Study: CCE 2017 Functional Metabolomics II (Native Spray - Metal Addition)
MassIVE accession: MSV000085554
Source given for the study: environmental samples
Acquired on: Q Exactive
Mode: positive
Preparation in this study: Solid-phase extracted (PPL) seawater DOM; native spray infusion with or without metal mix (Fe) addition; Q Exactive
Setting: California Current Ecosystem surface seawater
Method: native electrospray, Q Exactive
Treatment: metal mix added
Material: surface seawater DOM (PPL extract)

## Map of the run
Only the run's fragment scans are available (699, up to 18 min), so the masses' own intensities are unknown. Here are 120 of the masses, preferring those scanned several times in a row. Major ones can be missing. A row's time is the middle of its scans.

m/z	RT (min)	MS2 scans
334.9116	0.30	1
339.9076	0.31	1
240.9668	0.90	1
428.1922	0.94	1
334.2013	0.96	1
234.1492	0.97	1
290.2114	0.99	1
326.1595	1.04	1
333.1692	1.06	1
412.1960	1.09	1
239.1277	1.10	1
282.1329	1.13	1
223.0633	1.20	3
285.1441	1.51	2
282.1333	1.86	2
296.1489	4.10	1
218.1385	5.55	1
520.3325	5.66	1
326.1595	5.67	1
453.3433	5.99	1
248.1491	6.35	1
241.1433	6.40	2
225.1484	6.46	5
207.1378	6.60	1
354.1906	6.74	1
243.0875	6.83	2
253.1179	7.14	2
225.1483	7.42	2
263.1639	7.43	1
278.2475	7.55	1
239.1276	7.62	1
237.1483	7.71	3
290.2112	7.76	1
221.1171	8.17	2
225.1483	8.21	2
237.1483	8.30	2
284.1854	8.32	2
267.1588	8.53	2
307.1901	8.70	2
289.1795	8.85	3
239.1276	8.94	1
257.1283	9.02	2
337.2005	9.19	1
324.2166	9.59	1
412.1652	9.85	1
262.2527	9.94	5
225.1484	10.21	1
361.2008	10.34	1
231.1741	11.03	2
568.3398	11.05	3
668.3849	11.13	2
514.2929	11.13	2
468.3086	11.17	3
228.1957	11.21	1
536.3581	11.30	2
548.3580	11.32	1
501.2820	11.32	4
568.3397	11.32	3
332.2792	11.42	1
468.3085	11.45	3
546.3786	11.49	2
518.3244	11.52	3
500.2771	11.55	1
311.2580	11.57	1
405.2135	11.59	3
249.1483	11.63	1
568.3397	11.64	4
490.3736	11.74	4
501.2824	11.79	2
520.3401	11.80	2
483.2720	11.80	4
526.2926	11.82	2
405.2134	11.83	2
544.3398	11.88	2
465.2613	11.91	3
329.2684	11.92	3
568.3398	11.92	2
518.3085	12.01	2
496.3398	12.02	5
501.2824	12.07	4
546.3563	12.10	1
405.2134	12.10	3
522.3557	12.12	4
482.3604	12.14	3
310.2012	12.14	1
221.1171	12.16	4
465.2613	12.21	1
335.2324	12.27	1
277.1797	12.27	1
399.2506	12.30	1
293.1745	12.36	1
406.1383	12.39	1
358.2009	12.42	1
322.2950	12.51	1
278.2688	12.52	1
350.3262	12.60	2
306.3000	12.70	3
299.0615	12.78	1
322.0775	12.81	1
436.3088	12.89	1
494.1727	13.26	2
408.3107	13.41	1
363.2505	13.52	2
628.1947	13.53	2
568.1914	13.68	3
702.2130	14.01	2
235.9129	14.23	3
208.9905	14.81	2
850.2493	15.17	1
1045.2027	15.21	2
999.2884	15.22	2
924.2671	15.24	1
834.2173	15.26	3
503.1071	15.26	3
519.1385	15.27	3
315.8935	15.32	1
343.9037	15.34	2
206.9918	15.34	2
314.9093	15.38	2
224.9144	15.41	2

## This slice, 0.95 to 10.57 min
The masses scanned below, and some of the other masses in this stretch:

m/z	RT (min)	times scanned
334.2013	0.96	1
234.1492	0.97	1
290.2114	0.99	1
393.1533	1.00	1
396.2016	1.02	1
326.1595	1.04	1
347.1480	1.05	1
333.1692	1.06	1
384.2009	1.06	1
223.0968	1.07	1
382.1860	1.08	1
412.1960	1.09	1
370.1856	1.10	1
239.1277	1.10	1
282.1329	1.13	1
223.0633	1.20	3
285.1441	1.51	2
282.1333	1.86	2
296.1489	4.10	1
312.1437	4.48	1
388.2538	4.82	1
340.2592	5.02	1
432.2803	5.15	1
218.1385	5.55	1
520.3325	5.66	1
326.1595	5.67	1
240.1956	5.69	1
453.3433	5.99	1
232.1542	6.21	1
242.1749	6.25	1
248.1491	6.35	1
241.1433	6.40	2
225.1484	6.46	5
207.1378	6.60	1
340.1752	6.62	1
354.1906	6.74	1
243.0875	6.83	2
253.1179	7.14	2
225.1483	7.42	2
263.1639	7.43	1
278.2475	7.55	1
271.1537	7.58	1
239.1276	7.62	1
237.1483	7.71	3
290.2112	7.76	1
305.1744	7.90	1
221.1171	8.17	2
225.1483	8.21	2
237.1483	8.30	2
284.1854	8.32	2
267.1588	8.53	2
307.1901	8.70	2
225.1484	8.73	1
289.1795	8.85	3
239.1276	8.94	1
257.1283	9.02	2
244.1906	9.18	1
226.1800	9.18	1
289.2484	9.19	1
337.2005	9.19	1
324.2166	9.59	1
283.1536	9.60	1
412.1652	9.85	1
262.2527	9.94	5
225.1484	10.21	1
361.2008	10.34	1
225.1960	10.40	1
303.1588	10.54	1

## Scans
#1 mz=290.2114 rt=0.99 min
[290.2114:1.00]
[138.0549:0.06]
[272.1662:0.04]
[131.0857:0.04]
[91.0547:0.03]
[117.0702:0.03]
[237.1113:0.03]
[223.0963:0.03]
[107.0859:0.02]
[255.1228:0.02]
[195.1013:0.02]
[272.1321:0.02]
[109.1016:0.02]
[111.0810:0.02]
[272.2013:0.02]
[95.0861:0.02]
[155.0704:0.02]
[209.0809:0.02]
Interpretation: Ion formula C18H28NO2+; adduct and structure open.
Assigned peaks:
  91.0547: C7H7+ (C11H21NO2 lost)
  95.0861: C7H11+ (C11H17NO2 lost)
  107.0859: C8H11+ (C10H17NO2 lost)
  109.1016: C8H13+ (C10H15NO2 lost)
  111.0810: C7H11O+ (C11H17NO lost)
  117.0702: C9H9+ (C9H19NO2 lost)
  131.0857: C10H11+ (C8H17NO2 lost)
  138.0549: C7H8NO2+ (C11H20 lost)
  272.2013: C18H26NO+ (H2O lost)
  290.2114: C18H28NO2+ precursor

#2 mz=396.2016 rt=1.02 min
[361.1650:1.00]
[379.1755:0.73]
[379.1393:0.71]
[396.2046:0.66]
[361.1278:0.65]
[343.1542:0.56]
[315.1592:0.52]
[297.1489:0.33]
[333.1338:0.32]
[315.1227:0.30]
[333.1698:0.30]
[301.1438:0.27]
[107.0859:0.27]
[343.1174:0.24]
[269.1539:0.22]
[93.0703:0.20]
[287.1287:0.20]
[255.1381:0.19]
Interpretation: Likely formula C20H26O7 ([M+NH4]+, ion C20H30NO7+).
Assigned peaks:
  93.0703: C7H9+
  107.0859: C8H11+
  255.1381: C17H19O2+
  269.1539: C18H21O2+
  287.1287: C17H19O4+
  297.1489: C19H21O3+
  301.1438: C18H21O4+
  333.1338: C18H21O6+
  343.1542: C20H23O5+ (2 H2O + NH3 lost)
  361.1650: C20H25O6+ (H2O + NH3 lost)
  379.1755: C20H27O7+ (NH3 lost)
  396.2046: C20H30NO7+ precursor

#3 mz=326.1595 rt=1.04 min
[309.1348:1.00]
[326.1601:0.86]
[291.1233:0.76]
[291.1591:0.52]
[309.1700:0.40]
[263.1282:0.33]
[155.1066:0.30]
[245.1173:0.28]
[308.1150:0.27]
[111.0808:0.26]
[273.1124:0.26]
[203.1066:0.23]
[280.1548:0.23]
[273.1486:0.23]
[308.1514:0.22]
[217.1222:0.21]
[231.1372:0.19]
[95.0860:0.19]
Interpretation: Ion formula C16H24NO6+; adduct and structure open.
Assigned peaks:
  95.0860: C7H11+
  111.0808: C7H11O+
  155.1066: C9H15O2+ (C7H9NO4 lost)
  203.1066: C13H15O2+ (C3H9NO4 lost)
  217.1222: C14H17O2+ (C2H7NO4 lost)
  245.1173: C15H17O3+
  263.1282: C15H19O4+ (CH5NO2 lost)
  273.1124: C16H17O4+ (2 H2O + NH3 lost)
  280.1548: C15H22NO4+ (CH2O2 lost)
  291.1233: C16H19O5+ (H2O + NH3 lost)
  309.1348: C16H21O6+ (NH3 lost)
  326.1601: C16H24NO6+ precursor

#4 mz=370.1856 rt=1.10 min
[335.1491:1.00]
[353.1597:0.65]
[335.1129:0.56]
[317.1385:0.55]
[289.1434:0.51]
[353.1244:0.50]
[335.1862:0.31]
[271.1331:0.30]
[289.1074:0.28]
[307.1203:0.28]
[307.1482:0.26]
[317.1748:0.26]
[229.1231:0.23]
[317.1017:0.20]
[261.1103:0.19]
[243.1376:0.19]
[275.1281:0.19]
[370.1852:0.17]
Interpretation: Likely formula C18H24O7 ([M+NH4]+, ion C18H28NO7+).

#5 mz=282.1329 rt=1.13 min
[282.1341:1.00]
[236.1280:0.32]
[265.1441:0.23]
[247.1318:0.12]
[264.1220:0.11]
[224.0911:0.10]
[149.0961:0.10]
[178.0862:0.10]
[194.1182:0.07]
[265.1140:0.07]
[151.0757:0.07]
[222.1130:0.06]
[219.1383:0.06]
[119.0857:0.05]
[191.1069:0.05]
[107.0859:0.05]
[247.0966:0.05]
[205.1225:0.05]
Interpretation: Ion formula probably C14H20NO5+.
Assigned peaks:
  107.0859: C8H11+ (C6H9NO5 lost)
  119.0857: C9H11+ (C5H9NO5 lost)
  149.0961: C10H13O+ (C4H7NO4 lost)
  151.0757: C9H11O2+ (C5H9NO3 lost)
  178.0862: C10H12NO2+ (C4H8O3 lost)
  191.1069: C12H15O2+ (C2H5NO3 lost)
  194.1182: C11H16NO2+ (C3H4O3 lost)
  205.1225: C13H17O2+ (CH3NO3 lost)
  222.1130: C12H16NO3+ (C2H4O2 lost)
  236.1280: C13H18NO3+ (CH2O2 lost)
  247.0966: C14H15O4+ (H2O + NH3 lost)
  282.1341: C14H20NO5+ precursor
Ranked candidates for C14H19NO5 [M+H]+:
  CC(=O)CC(C)NC(Cc1ccc(O)c(O)c1)C(=O)O (29%)
  not listed (71%)

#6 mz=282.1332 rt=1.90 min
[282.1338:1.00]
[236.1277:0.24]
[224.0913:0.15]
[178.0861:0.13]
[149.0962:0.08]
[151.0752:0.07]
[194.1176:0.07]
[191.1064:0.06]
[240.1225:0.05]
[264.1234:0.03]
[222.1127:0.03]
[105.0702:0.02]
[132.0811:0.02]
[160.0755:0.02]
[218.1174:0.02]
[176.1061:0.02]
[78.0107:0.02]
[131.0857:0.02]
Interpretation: Likely formula C14H19NO5 ([M+H]+, ion C14H20NO5+). Class: Carboxylic acids and derivatives.
Assigned peaks:
  105.0702: C8H9+ (C6H11NO5 lost)
  131.0857: C10H11+ (C4H9NO5 lost)
  132.0811: C9H10N+ (C5H10O5 lost)
  149.0962: C10H13O+ (C4H7NO4 lost)
  151.0752: C9H11O2+ (C5H9NO3 lost)
  160.0755: C10H10NO+ (C4H10O4 lost)
  178.0861: C10H12NO2+ (C4H8O3 lost)
  191.1064: C12H15O2+ (C2H5NO3 lost)
  194.1176: C11H16NO2+ (C3H4O3 lost)
  218.1174: C13H16NO2+ (CH2O2 + H2O lost)
  222.1127: C12H16NO3+ (C2H4O2 lost)
  264.1234: C14H18NO4+ (H2O lost)
  282.1338: C14H20NO5+ precursor
Ranked candidates for C14H19NO5 [M+H]+:
  CC(=O)C=CC=C(C)C1CNC(C(=O)O)C1CC(=O)O (in silico) (22%)
  not listed (78%)

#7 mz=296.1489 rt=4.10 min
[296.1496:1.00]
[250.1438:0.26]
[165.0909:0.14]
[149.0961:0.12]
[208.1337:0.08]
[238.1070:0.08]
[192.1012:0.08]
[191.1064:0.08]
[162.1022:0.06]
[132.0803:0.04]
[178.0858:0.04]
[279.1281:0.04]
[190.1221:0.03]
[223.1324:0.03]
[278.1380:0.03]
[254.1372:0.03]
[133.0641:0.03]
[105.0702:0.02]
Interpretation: Likely formula C15H21NO5 ([M+H]+, ion C15H22NO5+). A better scan would help confirm this.
Assigned peaks:
  105.0702: C8H9+ (C7H13NO5 lost)
  132.0803: C9H10N+ (C6H12O5 lost)
  149.0961: C10H13O+ (C5H9NO4 lost)
  165.0909: C10H13O2+ (C5H9NO3 lost)
  191.1064: C12H15O2+ (C3H7NO3 lost)
  208.1337: C12H18NO2+ (C3H4O3 lost)
  250.1438: C14H20NO3+ (CH2O2 lost)
  296.1496: C15H22NO5+ precursor

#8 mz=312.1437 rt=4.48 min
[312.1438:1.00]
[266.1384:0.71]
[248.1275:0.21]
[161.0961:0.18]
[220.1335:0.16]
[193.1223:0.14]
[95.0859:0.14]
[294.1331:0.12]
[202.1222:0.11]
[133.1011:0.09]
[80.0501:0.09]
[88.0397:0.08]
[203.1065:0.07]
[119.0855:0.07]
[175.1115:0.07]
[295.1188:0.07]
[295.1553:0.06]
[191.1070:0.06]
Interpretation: Likely formula C15H21NO6 ([M+H]+, ion C15H22NO6+).

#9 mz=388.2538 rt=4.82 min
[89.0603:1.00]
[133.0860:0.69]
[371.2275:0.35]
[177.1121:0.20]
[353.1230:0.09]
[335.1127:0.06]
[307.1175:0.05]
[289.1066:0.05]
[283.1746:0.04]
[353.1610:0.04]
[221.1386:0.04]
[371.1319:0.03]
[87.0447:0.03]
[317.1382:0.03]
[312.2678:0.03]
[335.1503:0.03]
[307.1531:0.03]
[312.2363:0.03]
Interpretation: [M+NH4]+ of C16H34O9, probably Octaethylene glycol, OCCOCCOCCOCCOCCOCCOCCOCCO. Class: Organooxygen compounds.
Assigned peaks:
  89.0603: C4H9O2+ from *CCOCCO
  133.0860: C6H13O3+ from *CCOCCOCCO
  177.1121: C8H17O4+ from *CCOCCOCCOCCO
Ranked candidates for C16H34O9 [M+NH4]+:
  Octaethylene glycol, OCCOCCOCCOCCOCCOCCOCCOCCO (88%)
  not listed (12%)

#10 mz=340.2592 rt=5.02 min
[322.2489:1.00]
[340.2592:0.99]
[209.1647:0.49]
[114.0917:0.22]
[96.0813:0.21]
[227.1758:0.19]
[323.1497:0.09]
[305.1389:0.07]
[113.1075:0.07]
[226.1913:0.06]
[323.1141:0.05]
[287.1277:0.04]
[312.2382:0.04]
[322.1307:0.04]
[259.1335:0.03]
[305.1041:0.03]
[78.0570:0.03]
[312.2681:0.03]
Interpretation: Ion formula C18H34N3O3+; adduct and structure open. Class: Lactams.
Assigned peaks:
  96.0813: C6H10N+
  113.1075: C6H13N2+
  114.0917: C6H12NO+
  209.1647: C12H21N2O+ (C6H13NO2 lost)
  226.1913: C12H24N3O+ (C6H10O2 lost)
  227.1758: C12H23N2O2+ (C6H11NO lost)
  340.2592: C18H34N3O3+ precursor

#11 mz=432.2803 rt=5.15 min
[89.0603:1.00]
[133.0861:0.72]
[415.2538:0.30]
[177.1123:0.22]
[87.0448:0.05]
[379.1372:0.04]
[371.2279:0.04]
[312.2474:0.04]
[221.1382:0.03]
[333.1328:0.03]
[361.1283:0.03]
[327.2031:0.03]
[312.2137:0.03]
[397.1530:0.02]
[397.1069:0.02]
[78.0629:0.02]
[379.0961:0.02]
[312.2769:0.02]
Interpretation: [M+NH4]+ of C18H38O10, probably Nonaethylene glycol, OCCOCCOCCOCCOCCOCCOCCOCCOCCO. Class: Organooxygen compounds.
Assigned peaks:
  87.0448: C4H7O2+
  89.0603: C4H9O2+ from *CCOCCO
  133.0861: C6H13O3+ from *CCOCCOCCO
  177.1123: C8H17O4+ from *CCOCCOCCOCCO
Ranked candidates for C18H38O10 [M+NH4]+:
  Nonaethylene glycol, OCCOCCOCCOCCOCCOCCOCCOCCOCCO (87%)
  not listed (13%)

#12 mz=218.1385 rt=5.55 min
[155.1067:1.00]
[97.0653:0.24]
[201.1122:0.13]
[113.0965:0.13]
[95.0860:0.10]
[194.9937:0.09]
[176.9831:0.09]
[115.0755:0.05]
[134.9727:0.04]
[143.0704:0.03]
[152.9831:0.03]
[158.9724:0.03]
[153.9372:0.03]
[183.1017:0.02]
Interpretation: Likely formula C10H16O4 ([M+NH4]+, ion C10H20NO4+).
Assigned peaks:
  95.0860: C7H11+ (C3H9NO4 lost)
  97.0653: C6H9O+ (C4H11NO3 lost)
  113.0965: C7H13O+ (C3H7NO3 lost)
  115.0755: C6H11O2+ (C4H9NO2 lost)
  155.1067: C9H15O2+ (CH5NO2 lost)
  201.1122: C10H17O4+ (NH3 lost)

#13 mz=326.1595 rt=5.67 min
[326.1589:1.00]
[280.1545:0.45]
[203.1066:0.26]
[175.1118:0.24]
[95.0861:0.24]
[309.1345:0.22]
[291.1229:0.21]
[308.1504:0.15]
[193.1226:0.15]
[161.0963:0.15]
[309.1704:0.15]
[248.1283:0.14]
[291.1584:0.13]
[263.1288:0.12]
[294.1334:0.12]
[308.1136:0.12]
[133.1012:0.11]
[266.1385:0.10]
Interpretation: Mass differences fit NH3 to 309.1345, H2O to 308.1504, H2O + NH3 to 291.1229, CH2O2 to 280.1545. Small ions: 161.0963 C11H13O+, 133.1012 C10H13+, 95.0861 C7H11+.

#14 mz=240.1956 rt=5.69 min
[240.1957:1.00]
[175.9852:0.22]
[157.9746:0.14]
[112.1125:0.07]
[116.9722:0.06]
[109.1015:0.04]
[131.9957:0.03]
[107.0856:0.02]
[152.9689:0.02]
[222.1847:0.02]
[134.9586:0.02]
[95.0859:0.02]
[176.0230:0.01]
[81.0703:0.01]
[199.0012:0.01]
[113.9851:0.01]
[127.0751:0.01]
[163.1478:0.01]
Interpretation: Ion formula C14H26NO2+; adduct and structure open. A better scan would help confirm this.

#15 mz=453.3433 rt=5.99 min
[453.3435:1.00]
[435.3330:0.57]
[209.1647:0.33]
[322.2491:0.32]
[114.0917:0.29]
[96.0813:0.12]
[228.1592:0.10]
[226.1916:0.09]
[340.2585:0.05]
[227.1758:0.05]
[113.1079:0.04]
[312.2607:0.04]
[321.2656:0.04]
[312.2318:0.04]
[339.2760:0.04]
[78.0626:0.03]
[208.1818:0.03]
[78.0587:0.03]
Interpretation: Ion formula C24H45N4O4+; adduct and structure open. Class: Lactams.
Assigned peaks:
  96.0813: C6H10N+
  113.1079: C6H13N2+
  114.0917: C6H12NO+
  208.1818: C12H22N3+
  209.1647: C12H21N2O+
  226.1916: C12H24N3O+
  227.1758: C12H23N2O2+
  321.2656: C18H33N4O+ (C6H12O3 lost)
  322.2491: C18H32N3O2+ (C6H13NO2 lost)
  339.2760: C18H35N4O2+ (C6H10O2 lost)
  453.3435: C24H45N4O4+ precursor

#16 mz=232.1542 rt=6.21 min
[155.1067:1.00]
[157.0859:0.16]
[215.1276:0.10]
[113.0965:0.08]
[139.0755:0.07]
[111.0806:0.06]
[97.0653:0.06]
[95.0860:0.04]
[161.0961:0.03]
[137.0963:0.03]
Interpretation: Likely formula C11H18O4 ([M+NH4]+, ion C11H22NO4+).
Assigned peaks:
  95.0860: C7H11+ (C4H11NO4 lost)
  97.0653: C6H9O+ (C5H13NO3 lost)
  111.0806: C7H11O+ (C4H11NO3 lost)
  113.0965: C7H13O+ (C4H9NO3 lost)
  139.0755: C8H11O2+
  155.1067: C9H15O2+ (C2H7NO2 lost)
  157.0859: C8H13O3+ (C3H9NO lost)
  215.1276: C11H19O4+ (NH3 lost)

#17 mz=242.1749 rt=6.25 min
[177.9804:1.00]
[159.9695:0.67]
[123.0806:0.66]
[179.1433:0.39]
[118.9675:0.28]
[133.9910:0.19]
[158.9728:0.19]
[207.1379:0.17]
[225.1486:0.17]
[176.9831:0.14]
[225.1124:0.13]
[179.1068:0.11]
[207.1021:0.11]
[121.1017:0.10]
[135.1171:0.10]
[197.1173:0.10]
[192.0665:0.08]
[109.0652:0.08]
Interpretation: Ion formula C13H24NO3+; adduct and structure open. A better scan would help confirm this. Some main peaks are unassigned, so the spectrum may be mixed.

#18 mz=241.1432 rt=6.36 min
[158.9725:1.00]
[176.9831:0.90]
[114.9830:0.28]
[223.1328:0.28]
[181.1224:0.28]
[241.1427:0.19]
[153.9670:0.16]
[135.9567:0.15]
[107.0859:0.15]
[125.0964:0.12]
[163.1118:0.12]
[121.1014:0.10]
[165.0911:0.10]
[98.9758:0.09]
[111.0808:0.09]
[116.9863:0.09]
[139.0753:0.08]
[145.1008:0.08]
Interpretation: Ion formula C13H21O4+; adduct and structure open. A better scan would help confirm this. Some main peaks are unassigned, so the spectrum may be mixed.

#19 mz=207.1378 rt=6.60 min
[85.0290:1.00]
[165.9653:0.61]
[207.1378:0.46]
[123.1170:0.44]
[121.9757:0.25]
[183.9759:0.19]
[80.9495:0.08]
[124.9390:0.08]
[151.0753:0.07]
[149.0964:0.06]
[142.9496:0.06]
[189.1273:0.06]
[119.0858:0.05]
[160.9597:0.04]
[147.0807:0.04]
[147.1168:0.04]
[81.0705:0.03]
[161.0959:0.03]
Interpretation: Ion formula C13H19O2+; adduct and structure open.
Assigned peaks:
  85.0290: C4H5O2+ (C9H14 lost)
  119.0858: C9H11+ (C4H8O2 lost)
  123.1170: C9H15+ (C4H4O2 lost)
  149.0964: C10H13O+ (C3H6O lost)
  151.0753: C9H11O2+ (C4H8 lost)
  189.1273: C13H17O+ (H2O lost)
  207.1378: C13H19O2+ precursor
Ranked candidates:
  CC(O)=CC(=O)C1=C(C)C=CCC1(C)C as [M+H]+ (in silico) (7%)
  CC(=O)CC(=O)C1=C(C)CC(O)CC1(C)C as [M+H-H2O]+ (3%)
  not listed (90%)

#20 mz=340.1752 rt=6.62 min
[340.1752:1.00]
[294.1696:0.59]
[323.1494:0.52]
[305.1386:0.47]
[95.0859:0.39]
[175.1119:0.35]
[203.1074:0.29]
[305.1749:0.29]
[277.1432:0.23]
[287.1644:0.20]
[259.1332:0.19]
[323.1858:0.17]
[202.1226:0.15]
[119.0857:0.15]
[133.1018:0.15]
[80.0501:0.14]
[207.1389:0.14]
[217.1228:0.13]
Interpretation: Ion formula C17H26NO6+; adduct and structure open.
Assigned peaks:
  80.0501: C5H6N+
  95.0859: C7H11+
  119.0857: C9H11+
  133.1018: C10H13+
  175.1119: C12H15O+ (C5H11NO5 lost)
  202.1226: C13H16NO+ (C4H10O5 lost)
  203.1074: C13H15O2+ (C4H11NO4 lost)
  207.1389: C13H19O2+ (C4H7NO4 lost)
  217.1228: C14H17O2+ (C3H9NO4 lost)
  259.1332: C16H19O3+
  305.1386: C17H21O5+ (H2O + NH3 lost)
  323.1494: C17H23O6+ (NH3 lost)
  340.1752: C17H26NO6+ precursor

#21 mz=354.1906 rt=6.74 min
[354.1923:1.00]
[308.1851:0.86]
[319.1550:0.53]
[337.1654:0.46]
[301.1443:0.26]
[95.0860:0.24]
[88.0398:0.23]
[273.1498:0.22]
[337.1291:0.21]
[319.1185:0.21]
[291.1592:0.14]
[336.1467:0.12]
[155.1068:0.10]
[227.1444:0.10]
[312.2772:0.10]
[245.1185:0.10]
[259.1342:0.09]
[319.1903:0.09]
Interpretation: Likely formula C18H27NO6 ([M+H]+, ion C18H28NO6+). Class: Carboxylic acids and derivatives.
Assigned peaks:
  88.0398: C3H6NO2+
  95.0860: C7H11+
  155.1068: C9H15O2+ (C9H13NO4 lost)
  227.1444: C16H19O+
  245.1185: C15H17O3+
  259.1342: C16H19O3+
  273.1498: C17H21O3+
  291.1592: C17H23O4+ (CH5NO2 lost)
  301.1443: C18H21O4+ (2 H2O + NH3 lost)
  319.1550: C18H23O5+ (H2O + NH3 lost)
  337.1654: C18H25O6+ (NH3 lost)
  354.1923: C18H28NO6+ precursor

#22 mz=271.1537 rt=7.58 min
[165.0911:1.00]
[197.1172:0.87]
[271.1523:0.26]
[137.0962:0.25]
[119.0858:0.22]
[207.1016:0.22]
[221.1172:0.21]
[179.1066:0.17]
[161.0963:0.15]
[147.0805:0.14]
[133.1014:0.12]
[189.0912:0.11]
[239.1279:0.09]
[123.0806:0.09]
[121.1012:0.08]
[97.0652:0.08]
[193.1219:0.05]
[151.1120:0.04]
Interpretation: Likely formula C14H22O5 ([M+H]+, ion C14H23O5+).
Assigned peaks:
  97.0652: C6H9O+ (C8H14O4 lost)
  119.0858: C9H11+ (C5H12O5 lost)
  121.1012: C9H13+ (C5H10O5 lost)
  123.0806: C8H11O+ (C6H12O4 lost)
  133.1014: C10H13+ (C4H10O5 lost)
  137.0962: C9H13O+ (C5H10O4 lost)
  147.0805: C10H11O+
  151.1120: C10H15O+ (C4H8O4 lost)
  161.0963: C11H13O+
  165.0911: C10H13O2+ (C4H10O3 lost)
  179.1066: C11H15O2+ (C3H8O3 lost)
  189.0912: C12H13O2+
  197.1172: C11H17O3+ (C3H6O2 lost)
  207.1016: C12H15O3+
  221.1172: C13H17O3+
  239.1279: C13H19O4+ (CH4O lost)
  271.1523: C14H23O5+ precursor

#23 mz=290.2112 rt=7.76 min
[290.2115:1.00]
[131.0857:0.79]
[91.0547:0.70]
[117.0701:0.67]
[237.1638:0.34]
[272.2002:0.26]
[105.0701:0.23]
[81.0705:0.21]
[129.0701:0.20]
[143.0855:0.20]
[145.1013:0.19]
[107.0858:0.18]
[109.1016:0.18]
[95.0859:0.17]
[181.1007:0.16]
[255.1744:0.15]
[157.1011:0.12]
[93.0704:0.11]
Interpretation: Ion formula C18H28NO2+; adduct and structure open.
Assigned peaks:
  81.0705: C6H9+
  91.0547: C7H7+ (C11H21NO2 lost)
  93.0704: C7H9+ (C11H19NO2 lost)
  95.0859: C7H11+ (C11H17NO2 lost)
  105.0701: C8H9+ (C10H19NO2 lost)
  107.0858: C8H11+ (C10H17NO2 lost)
  109.1016: C8H13+ (C10H15NO2 lost)
  117.0701: C9H9+ (C9H19NO2 lost)
  129.0701: C10H9+ (C8H19NO2 lost)
  131.0857: C10H11+ (C8H17NO2 lost)
  143.0855: C11H11+ (C7H17NO2 lost)
  145.1013: C11H13+ (C7H15NO2 lost)
  157.1011: C12H13+ (C6H15NO2 lost)
  237.1638: C18H21+ (2 H2O + NH3 lost)
  255.1744: C18H23O+ (H2O + NH3 lost)
  290.2115: C18H28NO2+ precursor

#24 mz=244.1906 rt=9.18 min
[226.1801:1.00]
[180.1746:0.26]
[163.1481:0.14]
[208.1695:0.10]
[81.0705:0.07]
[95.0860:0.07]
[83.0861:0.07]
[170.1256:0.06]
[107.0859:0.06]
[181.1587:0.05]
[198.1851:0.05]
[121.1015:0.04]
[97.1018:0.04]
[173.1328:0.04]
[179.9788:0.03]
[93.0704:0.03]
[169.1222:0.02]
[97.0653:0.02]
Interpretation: Likely formula C13H25NO3 ([M+H]+, ion C13H26NO3+). Class: Fatty Acyls.
Assigned peaks:
  81.0705: C6H9+ (C7H17NO3 lost)
  83.0861: C6H11+ (C7H15NO3 lost)
  95.0860: C7H11+ (C6H15NO3 lost)
  107.0859: C8H11+
  121.1015: C9H13+
  163.1481: C12H19+
  180.1746: C12H22N+ (CH2O2 + H2O lost)
  181.1587: C12H21O+ (CH5NO2 lost)
  198.1851: C12H24NO+ (CH2O2 lost)
  208.1695: C13H22NO+ (2 H2O lost)
  226.1801: C13H24NO2+ (H2O lost)
Ranked candidates for C13H25NO3 [M+H]+:
  13-amino-13-oxotridecanoic acid, NC(=O)CCCCCCCCCCCC(=O)O (in silico) (21%)
  not listed (79%)

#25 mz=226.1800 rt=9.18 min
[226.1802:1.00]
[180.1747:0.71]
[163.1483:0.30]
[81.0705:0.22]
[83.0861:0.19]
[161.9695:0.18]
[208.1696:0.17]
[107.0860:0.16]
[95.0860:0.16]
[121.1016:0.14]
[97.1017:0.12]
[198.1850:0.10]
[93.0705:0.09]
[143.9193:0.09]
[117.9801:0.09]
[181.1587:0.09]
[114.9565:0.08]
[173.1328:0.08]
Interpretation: Elutes with scan 24, and together they fit one molecule, C13H25NO3, as [M+H]+ there and [M+H-H2O]+ here. So this ion is probably C13H24NO2+.
Assigned peaks:
  81.0705: C6H9+ (C7H15NO2 lost)
  83.0861: C6H11+ (C7H13NO2 lost)
  93.0705: C7H9+ (C6H15NO2 lost)
  95.0860: C7H11+ (C6H13NO2 lost)
  97.1017: C7H13+ (C6H11NO2 lost)
  107.0860: C8H11+ (C5H13NO2 lost)
  121.1016: C9H13+ (C4H11NO2 lost)
  163.1483: C12H19+ (CH5NO2 lost)
  173.1328: C13H17+ (2 H2O + NH3 lost)
  180.1747: C12H22N+ (CH2O2 lost)
  181.1587: C12H21O+ (CH3NO lost)
  198.1850: C12H24NO+ (CO lost)
  208.1696: C13H22NO+ (H2O lost)
  226.1802: C13H24NO2+ precursor
Ranked candidates:
  13-amino-13-oxotridecanoic acid, NC(=O)CCCCCCCCCCCC(=O)O as [M+H-H2O]+ (in silico) (9%)
  azacyclotetradecane-2,14-dione, O=C1CCCCCCCCCCCC(=O)N1 as [M+H]+ (3%)
  12-(methylamino)-12-oxododecanoic acid, CNC(=O)CCCCCCCCCCC(=O)O as [M+H-H2O]+ (3%)
  not listed (85%)

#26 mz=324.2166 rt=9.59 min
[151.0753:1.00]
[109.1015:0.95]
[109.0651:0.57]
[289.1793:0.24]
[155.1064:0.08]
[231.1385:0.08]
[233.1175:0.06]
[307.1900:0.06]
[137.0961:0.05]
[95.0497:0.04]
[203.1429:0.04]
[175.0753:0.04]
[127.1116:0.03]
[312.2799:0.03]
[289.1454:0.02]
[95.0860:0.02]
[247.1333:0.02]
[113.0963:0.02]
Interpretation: Likely formula C18H26O4 ([M+NH4]+, ion C18H30NO4+).
Assigned peaks:
  95.0497: C6H7O+
  109.0651: C7H9O+
  109.1015: C8H13+
  137.0961: C9H13O+ (C9H17NO3 lost)
  151.0753: C9H11O2+ (C9H19NO2 lost)
  155.1064: C9H15O2+ (C9H15NO2 lost)
  231.1385: C15H19O2+

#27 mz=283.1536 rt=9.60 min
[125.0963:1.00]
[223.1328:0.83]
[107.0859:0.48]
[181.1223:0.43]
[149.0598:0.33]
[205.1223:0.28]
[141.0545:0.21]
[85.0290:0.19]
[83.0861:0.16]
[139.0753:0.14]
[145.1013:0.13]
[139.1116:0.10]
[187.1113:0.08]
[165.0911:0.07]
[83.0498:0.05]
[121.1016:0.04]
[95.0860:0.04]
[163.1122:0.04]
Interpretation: Likely formula C15H22O5 ([M+H]+, ion C15H23O5+).
Assigned peaks:
  83.0498: C5H7O+
  83.0861: C6H11+
  85.0290: C4H5O2+ (C11H18O3 lost)
  95.0860: C7H11+ (C8H12O5 lost)
  107.0859: C8H11+ (C7H12O5 lost)
  121.1016: C9H13+ (C6H10O5 lost)
  125.0963: C8H13O+ (C7H10O4 lost)
  139.0753: C8H11O2+ (C7H12O3 lost)
  139.1116: C9H15O+ (C6H8O4 lost)
  141.0545: C7H9O3+ (C8H14O2 lost)
  145.1013: C11H13+ (C4H10O5 lost)
  149.0598: C9H9O2+ (C6H14O3 lost)
  163.1122: C11H15O+ (C4H8O4 lost)
  165.0911: C10H13O2+ (C5H10O3 lost)
  181.1223: C11H17O2+ (C4H6O3 lost)
  205.1223: C13H17O2+ (C2H6O3 lost)
  223.1328: C13H19O3+ (C2H4O2 lost)

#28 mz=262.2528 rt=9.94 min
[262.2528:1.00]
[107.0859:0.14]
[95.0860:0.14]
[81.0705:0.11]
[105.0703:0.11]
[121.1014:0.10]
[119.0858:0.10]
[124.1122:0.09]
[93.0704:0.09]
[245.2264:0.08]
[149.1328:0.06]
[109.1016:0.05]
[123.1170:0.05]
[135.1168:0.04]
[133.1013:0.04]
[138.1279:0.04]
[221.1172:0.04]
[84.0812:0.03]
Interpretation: Ion formula C18H32N+; adduct and structure open.
Assigned peaks:
  81.0705: C6H9+ (C12H23N lost)
  84.0812: C5H10N+ (C13H22 lost)
  93.0704: C7H9+ (C11H23N lost)
  95.0860: C7H11+ (C11H21N lost)
  105.0703: C8H9+ (C10H23N lost)
  107.0859: C8H11+ (C10H21N lost)
  109.1016: C8H13+ (C10H19N lost)
  119.0858: C9H11+ (C9H21N lost)
  121.1014: C9H13+ (C9H19N lost)
  123.1170: C9H15+ (C9H17N lost)
  124.1122: C8H14N+ (C10H18 lost)
  133.1013: C10H13+ (C8H19N lost)
  135.1168: C10H15+ (C8H17N lost)
  138.1279: C9H16N+ (C9H16 lost)
  149.1328: C11H17+ (C7H15N lost)
  245.2264: C18H29+ (NH3 lost)
  262.2528: C18H32N+ precursor

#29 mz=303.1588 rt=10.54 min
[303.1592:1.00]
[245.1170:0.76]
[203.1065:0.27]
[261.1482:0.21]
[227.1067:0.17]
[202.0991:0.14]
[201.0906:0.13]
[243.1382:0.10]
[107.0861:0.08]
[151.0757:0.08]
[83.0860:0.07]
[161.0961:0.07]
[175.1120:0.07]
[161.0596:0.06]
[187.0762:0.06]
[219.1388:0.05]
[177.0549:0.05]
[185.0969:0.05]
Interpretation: Ion formula C18H23O4+; adduct and structure open.

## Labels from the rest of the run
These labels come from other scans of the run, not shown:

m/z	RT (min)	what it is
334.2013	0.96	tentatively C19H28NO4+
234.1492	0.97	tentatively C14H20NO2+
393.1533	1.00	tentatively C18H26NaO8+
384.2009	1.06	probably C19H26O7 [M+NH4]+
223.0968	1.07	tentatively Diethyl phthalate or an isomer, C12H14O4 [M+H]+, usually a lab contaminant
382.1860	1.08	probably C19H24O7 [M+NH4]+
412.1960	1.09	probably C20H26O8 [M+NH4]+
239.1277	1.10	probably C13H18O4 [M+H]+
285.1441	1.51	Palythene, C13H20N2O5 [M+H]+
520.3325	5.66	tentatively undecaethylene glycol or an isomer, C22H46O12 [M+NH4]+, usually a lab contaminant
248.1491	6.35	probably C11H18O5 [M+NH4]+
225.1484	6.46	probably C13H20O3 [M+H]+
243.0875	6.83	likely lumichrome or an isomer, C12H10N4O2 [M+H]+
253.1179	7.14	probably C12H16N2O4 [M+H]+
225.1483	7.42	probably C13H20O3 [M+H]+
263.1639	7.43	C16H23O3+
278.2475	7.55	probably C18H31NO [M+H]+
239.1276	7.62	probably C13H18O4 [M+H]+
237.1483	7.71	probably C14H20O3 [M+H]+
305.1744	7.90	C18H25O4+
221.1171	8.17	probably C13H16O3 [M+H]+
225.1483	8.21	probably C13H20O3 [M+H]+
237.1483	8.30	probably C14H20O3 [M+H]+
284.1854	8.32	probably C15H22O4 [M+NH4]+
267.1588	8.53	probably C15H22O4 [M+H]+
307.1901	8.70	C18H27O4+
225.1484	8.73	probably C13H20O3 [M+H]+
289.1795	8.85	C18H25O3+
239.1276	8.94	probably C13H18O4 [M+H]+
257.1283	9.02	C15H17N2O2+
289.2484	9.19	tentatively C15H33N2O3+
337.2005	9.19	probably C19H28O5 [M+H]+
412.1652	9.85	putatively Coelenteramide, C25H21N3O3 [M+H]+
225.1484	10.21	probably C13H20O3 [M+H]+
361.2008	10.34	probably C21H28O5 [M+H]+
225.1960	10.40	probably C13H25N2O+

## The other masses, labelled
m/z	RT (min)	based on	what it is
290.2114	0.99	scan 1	C18H28NO2+
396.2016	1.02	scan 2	probably C20H26O7 [M+NH4]+
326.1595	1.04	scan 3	C16H24NO6+
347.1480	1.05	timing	probably [M+H-H2O]+ of the molecule that gives 382.1860 (C19H24O7)
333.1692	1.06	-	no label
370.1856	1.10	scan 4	probably C18H24O7 [M+NH4]+
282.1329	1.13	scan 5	tentatively C14H20NO5+
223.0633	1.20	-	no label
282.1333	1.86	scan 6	probably C14H19NO5 [M+H]+
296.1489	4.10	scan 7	probably C15H21NO5 [M+H]+
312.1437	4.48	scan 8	probably C15H21NO6 [M+H]+
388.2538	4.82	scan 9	likely Octaethylene glycol, C16H34O9 [M+NH4]+, usually a lab contaminant
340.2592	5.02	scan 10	C18H34N3O3+
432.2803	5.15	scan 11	likely Nonaethylene glycol, C18H38O10 [M+NH4]+, usually a lab contaminant
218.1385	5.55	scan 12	probably C10H16O4 [M+NH4]+
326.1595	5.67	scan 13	no label
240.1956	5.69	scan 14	probably C14H26NO2+
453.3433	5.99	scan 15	C24H45N4O4+
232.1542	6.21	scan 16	probably C11H18O4 [M+NH4]+
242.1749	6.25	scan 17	probably C13H24NO3+ (the spectrum may be mixed)
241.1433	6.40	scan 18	probably C13H21O4+ (the spectrum may be mixed)
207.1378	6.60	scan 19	C13H19O2+
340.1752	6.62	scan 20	C17H26NO6+
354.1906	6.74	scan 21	probably C18H27NO6 [M+H]+
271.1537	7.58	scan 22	probably C14H22O5 [M+H]+
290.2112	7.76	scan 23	C18H28NO2+
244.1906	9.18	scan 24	probably C13H25NO3 [M+H]+
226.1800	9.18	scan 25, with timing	probably [M+H-H2O]+ of the molecule that gives 244.1906 (C13H25NO3)
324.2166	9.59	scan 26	probably C18H26O4 [M+NH4]+
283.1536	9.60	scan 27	probably C15H22O5 [M+H]+
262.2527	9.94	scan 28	C18H32N+
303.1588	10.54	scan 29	probably C18H23O4+

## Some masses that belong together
- At 1.08 min, 2 masses probably come from one molecule, C19H24O7: 382.1860 [M+NH4]+ and 347.1480 [M+H-H2O]+.
- At 9.18 min, 2 masses probably come from one molecule, C13H25NO3: 244.1906 [M+H]+ and 226.1800 [M+H-H2O]+.